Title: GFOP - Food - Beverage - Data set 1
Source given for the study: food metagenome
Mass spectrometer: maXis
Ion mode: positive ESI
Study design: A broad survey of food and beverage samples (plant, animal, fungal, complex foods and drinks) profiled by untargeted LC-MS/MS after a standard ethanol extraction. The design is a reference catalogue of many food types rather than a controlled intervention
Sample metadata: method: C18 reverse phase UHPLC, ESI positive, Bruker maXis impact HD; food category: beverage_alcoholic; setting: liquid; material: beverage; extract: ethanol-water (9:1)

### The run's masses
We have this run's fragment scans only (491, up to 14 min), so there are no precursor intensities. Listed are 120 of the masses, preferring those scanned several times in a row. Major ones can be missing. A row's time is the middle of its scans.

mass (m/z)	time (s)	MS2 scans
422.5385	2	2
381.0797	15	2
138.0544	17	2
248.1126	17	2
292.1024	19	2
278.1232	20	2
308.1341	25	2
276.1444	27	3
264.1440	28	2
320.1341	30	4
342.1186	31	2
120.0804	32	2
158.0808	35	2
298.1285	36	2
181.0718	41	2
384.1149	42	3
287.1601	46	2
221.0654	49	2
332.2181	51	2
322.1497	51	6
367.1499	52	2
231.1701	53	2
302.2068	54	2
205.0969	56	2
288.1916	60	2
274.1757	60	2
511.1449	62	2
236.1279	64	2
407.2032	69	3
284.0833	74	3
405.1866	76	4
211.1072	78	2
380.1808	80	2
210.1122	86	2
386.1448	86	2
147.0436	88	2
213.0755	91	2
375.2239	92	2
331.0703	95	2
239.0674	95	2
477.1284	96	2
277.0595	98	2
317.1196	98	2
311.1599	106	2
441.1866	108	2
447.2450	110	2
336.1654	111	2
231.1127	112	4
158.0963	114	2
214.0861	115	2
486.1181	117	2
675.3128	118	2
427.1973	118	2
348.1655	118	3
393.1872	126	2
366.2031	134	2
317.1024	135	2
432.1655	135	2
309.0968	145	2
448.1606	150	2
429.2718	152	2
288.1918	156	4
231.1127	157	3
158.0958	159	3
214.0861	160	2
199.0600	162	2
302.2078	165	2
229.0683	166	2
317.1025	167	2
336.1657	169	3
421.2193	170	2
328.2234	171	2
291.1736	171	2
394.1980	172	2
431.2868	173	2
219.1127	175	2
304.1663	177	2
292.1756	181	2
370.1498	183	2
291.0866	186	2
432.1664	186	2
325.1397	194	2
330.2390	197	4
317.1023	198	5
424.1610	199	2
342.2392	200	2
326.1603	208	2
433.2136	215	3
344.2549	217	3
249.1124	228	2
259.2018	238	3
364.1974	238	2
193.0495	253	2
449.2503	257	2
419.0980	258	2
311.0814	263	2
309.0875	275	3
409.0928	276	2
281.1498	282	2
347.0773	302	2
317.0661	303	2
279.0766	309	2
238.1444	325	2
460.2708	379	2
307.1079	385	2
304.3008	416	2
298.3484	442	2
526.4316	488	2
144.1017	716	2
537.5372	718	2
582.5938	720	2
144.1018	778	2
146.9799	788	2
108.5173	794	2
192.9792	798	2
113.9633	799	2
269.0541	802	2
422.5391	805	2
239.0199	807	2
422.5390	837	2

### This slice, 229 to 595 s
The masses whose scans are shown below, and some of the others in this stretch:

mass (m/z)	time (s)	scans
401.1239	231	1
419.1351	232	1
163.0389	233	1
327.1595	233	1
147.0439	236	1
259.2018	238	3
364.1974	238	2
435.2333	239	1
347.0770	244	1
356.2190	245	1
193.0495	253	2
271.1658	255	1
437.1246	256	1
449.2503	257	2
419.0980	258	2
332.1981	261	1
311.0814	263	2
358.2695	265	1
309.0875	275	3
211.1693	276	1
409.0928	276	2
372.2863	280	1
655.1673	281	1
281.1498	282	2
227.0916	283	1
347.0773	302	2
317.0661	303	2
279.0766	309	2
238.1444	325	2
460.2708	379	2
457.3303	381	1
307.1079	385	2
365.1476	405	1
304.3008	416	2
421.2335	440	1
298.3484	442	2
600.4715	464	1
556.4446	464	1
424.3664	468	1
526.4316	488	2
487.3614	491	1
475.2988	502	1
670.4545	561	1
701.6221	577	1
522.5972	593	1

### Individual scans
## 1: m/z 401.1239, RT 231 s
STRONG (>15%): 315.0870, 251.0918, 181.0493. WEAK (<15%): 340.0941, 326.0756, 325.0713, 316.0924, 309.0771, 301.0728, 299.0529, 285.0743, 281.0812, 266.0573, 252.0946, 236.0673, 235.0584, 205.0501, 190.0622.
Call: Best ion formula, uncertain: C21H21O8+. This ion alone may not settle the call.
Peak assignments:
m/z 181.0493 C9H9O4+
m/z 205.0501 C11H9O4+
m/z 235.0584 C12H11O5+
m/z 251.0918 C13H15O5+
m/z 281.0812 C17H13O4+
m/z 285.0743 C16H13O5+
m/z 299.0529 C16H11O6+
m/z 309.0771 C18H13O5+
m/z 315.0870 C17H15O6+
m/z 325.0713 C18H13O6+

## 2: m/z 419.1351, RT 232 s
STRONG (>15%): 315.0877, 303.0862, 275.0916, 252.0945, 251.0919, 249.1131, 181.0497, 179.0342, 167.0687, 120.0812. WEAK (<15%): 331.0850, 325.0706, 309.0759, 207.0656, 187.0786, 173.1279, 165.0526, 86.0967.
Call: Ranked ion formulas (unconfirmed): C22H19N4O5+ 0.15. Low-mass fragments fit 120.0812 C8H10N+, 86.0967 C5H12N+. Often a marker: 120.0812 (phenylalanine immonium); isomers are possible.

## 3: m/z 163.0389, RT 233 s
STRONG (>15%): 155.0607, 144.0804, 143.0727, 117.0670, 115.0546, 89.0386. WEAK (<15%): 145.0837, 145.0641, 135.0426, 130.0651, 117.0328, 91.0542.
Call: Best ion formula, uncertain: C9H7O3+. Some main peaks are unassigned, so the spectrum may be mixed.

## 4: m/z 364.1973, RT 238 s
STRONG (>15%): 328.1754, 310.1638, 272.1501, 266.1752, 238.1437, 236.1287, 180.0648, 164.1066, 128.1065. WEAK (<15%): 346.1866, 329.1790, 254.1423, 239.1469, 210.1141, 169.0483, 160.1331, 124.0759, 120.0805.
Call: Likely formula C16H29NO8 ([M+H]+, ion C16H30NO8+).
Peak assignments:
m/z 120.0805 C8H10N+
m/z 124.0759 C7H10NO+
m/z 128.1065 C7H14NO+
m/z 160.1331 C8H18NO2+
m/z 164.1066 C10H14NO+
m/z 169.0483 C8H9O4+
m/z 180.0648 C9H10NO3+
m/z 236.1287 C13H18NO3+
m/z 238.1437 C13H20NO3+
m/z 266.1752 C15H24NO3+
m/z 272.1501 C13H22NO5+
m/z 310.1638 C16H24NO5+
m/z 328.1754 C16H26NO6+
m/z 346.1866 C16H28NO7+

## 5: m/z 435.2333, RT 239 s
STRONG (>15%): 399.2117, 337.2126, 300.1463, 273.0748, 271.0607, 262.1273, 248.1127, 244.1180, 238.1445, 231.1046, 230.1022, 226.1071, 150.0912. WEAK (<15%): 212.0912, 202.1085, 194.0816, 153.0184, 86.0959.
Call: Ranked ion formulas (unconfirmed): C19H35N2O9+ 0.56. The first would be C19H34N2O9 as [M+H]+. If C19H35N2O9+: peaks explained: 399.2117 C19H31N2O7+, 337.2126 C18H29N2O4+, 262.1273 C11H20NO6+, 248.1127 C10H18NO6+, 244.1180 C11H18NO5+, 238.1445 C13H20NO3+, 230.1022 C10H16NO5+, 226.1071 C11H16NO4+, 212.0912 C10H14NO4+, 194.0816 C10H12NO3+, 153.0184 C7H5O4+, 150.0912 C9H12NO+, 86.0959 C5H12N+. Losses from the precursor: 2 H2O to 399.2117.

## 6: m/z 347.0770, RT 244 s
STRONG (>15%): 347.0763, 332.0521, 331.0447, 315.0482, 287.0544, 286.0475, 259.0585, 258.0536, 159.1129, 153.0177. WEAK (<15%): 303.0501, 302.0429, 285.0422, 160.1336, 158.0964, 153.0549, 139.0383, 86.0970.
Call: Losses from the precursor: C2H4O2 to 287.0544. Low-mass fragments fit 158.0964 C11H12N+, 153.0549 C8H9O3+, 86.0970 C5H12N+. Often a marker: 86.0970 (leucine or isoleucine immonium); isomers are possible.

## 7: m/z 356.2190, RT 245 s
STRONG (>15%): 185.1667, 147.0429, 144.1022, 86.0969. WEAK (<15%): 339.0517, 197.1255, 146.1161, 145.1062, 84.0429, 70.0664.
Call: Likely formula C17H29N3O5 ([M+H]+, ion C17H30N3O5+).
Peak assignments:
m/z 86.0969 C5H12N+
m/z 144.1022 C7H14NO2+

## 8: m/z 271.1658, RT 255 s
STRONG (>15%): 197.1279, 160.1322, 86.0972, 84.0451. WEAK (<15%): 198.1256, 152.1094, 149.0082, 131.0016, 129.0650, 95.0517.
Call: Likely formula C13H22N2O4 ([M+H]+, ion C13H23N2O4+).
Chance of each structure for C13H22N2O4 [M+H]+:
CCOC(=O)C(NC(=O)C1CCC(=O)N1)C(C)CC (in silico) 0.21
something else 0.79
Peak assignments:
m/z 84.0451 C4H6NO+
m/z 86.0972 C5H12N+
m/z 129.0650 C5H9N2O2+
m/z 160.1322 C8H18NO2+
m/z 197.1279 C10H17N2O2+

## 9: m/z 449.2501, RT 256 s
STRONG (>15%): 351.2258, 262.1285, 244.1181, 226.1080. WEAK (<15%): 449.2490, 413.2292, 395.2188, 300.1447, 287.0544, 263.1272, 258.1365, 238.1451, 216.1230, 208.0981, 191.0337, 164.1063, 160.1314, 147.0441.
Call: Ranked ion formulas (unconfirmed): C20H37N2O9+ 0.47. Losses from the precursor: 2 H2O to 413.2292, 3 H2O to 395.2188.

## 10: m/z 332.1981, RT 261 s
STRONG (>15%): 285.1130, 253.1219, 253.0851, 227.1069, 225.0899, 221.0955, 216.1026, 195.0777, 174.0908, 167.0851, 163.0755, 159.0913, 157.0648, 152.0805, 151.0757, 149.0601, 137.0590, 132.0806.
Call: Likely calcium adduct ion: CaC14H32N2O4+.

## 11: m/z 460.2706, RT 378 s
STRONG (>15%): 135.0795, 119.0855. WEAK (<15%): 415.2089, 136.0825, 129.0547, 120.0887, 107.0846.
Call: Best ion formula, uncertain: C26H38NO6+. This scan alone may not settle the call.
Peak assignments:
m/z 107.0846 C8H11+
m/z 119.0855 C9H11+
m/z 129.0547 C6H9O3+
m/z 135.0795 C9H11O+
m/z 415.2089 C24H31O6+

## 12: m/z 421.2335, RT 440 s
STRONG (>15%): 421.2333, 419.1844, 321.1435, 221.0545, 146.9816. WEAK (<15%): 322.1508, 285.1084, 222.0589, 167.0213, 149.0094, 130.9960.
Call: [M+Na]+ of C18H39O7P, probably Tri(butoxyethyl)phosphate, CCCCOCCOP(=O)(OCCOCCCC)OCCOCCCC.
Chance of each structure for C18H39O7P [M+Na]+:
Tri(butoxyethyl)phosphate, CCCCOCCOP(=O)(OCCOCCCC)OCCOCCCC 0.90
something else 0.10
Peak assignments:
m/z 146.9816 C2H5NaO4P+
m/z 221.0545 C6H15NaO5P+
m/z 285.1084 C10H22O7P+
m/z 321.1435 C12H27NaO6P+
m/z 421.2333 C18H39NaO7P+ (precursor)

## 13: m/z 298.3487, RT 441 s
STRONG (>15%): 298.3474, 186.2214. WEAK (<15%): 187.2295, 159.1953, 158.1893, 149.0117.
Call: Best ion formula, uncertain: C20H44N+.
Peak assignments:
m/z 158.1893 C10H24N+
m/z 186.2214 C12H28N+
m/z 298.3474 C20H44N+ (precursor)

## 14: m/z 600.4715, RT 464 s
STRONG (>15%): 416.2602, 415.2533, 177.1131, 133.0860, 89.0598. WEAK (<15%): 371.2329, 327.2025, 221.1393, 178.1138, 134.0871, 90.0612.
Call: [M+NH4]+ of C30H62O10; probably Polidocanol, CCCCCCCCCCCCOCCOCCOCCOCCOCCOCCOCCOCCOCCO or a near isomer.
Peak assignments:
m/z 89.0598 C4H9O2+
m/z 133.0860 C6H13O3+
m/z 221.1393 C10H21O5+
m/z 327.2025 C14H31O8+
m/z 415.2533 C18H39O10+

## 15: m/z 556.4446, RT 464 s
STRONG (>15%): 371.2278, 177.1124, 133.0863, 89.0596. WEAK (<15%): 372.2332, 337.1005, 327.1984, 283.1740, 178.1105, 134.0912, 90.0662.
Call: [M+NH4]+ of C28H58O9; a weak lead is Octaethylene glycol monododecyl ether, CCCCCCCCCCCCOCCOCCOCCOCCOCCOCCOCCOCCO or something close to it. Likely class: Organooxygen compounds.
Peak assignments:
m/z 89.0596 C4H9O2+
m/z 133.0863 C6H13O3+
m/z 177.1124 C8H17O4+
m/z 283.1740 C12H27O7+
m/z 371.2278 C16H35O9+

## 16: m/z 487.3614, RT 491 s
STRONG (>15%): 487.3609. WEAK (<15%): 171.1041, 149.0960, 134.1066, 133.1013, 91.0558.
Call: Likely formula C25H52O7 ([M+Na]+, ion C25H52NaO7+). This ion alone may not settle the call.
Peak assignments:
m/z 133.1013 C10H13+
m/z 149.0960 C10H13O+
m/z 487.3609 C25H52NaO7+ (precursor)

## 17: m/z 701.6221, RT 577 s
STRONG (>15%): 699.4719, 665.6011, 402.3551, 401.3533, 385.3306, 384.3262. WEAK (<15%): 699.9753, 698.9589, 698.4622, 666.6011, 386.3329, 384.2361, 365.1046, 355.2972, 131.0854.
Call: Best ion formula, uncertain: C44H81N2O4+. Likely class: Fatty Acyls.
Chance of each structure for C44H80N2O4 [M+H]+:
CCCCCCC(O)CCCCCCCCCCC(=O)NCc1cccc(CNC(=O)CCCCCCCCCCC(O)CCCCCC)c1 0.28
CCCCCCC(O)CCCCCCCCCCC(=O)NCc1ccc(CNC(=O)CCCCCCCCCCC(O)CCCCCC)cc1 0.17
CCCCCCCC(O)CCCCCCCCCC(=O)NCc1cccc(CNC(=O)CCCCCCCCCC(O)CCCCCCC)c1 0.03
something else 0.52
Peak assignments:
m/z 131.0854 C10H11+
m/z 384.3262 C26H42NO+
m/z 401.3533 C26H45N2O+
m/z 665.6011 C44H77N2O2+
m/z 666.6011 C44H78N2O2+•

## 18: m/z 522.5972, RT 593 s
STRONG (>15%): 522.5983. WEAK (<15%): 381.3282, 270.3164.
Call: Best ion formula, uncertain: C36H76N+. This scan alone may not settle the call.
Peak assignments:
m/z 270.3164 C18H40N+
m/z 522.5983 C36H76N+ (precursor)

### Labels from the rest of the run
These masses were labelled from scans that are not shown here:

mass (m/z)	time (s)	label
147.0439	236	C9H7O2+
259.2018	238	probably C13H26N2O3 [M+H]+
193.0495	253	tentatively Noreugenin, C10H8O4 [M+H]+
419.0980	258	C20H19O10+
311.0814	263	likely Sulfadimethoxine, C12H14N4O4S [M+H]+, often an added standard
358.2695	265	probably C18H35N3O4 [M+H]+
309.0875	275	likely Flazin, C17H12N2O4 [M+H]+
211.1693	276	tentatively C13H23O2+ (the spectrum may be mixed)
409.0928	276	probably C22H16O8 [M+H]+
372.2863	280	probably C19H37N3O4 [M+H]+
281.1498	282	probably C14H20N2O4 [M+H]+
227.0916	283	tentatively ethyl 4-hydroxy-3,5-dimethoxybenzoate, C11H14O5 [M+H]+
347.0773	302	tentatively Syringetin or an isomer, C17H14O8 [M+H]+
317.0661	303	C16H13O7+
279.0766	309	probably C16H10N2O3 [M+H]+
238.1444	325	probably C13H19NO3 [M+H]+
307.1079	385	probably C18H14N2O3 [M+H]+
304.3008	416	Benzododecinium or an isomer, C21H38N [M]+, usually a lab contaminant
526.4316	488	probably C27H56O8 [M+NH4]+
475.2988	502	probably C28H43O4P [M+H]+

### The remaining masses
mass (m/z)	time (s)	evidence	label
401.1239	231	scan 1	tentatively C21H21O8+
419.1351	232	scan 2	unknown
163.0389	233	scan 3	tentatively C9H7O3+ (the spectrum may be mixed)
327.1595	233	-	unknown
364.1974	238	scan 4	probably C16H29NO8 [M+H]+
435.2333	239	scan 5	unknown
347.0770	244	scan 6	unknown
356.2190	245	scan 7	probably C17H29N3O5 [M+H]+
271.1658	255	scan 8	probably C13H22N2O4 [M+H]+
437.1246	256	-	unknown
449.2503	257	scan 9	unknown
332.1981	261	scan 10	probably a calcium adduct ion
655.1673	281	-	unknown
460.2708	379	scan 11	tentatively C26H38NO6+
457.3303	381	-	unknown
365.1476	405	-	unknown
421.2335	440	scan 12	likely Tri(butoxyethyl)phosphate, C18H39O7P [M+Na]+, usually a lab contaminant
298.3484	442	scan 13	tentatively C20H44N+
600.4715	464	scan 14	likely Polidocanol or an isomer, C30H62O10 [M+NH4]+, usually a lab contaminant
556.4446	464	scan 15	tentatively Octaethylene glycol monododecyl ether or an isomer, C28H58O9 [M+NH4]+, usually a lab contaminant
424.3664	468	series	likely a PEG-type polymer or detergent, in a series 44.026 Da apart in neutral mass
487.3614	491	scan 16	probably C25H52O7 [M+Na]+
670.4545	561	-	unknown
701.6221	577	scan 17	tentatively C44H81N2O4+
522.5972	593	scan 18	tentatively C36H76N+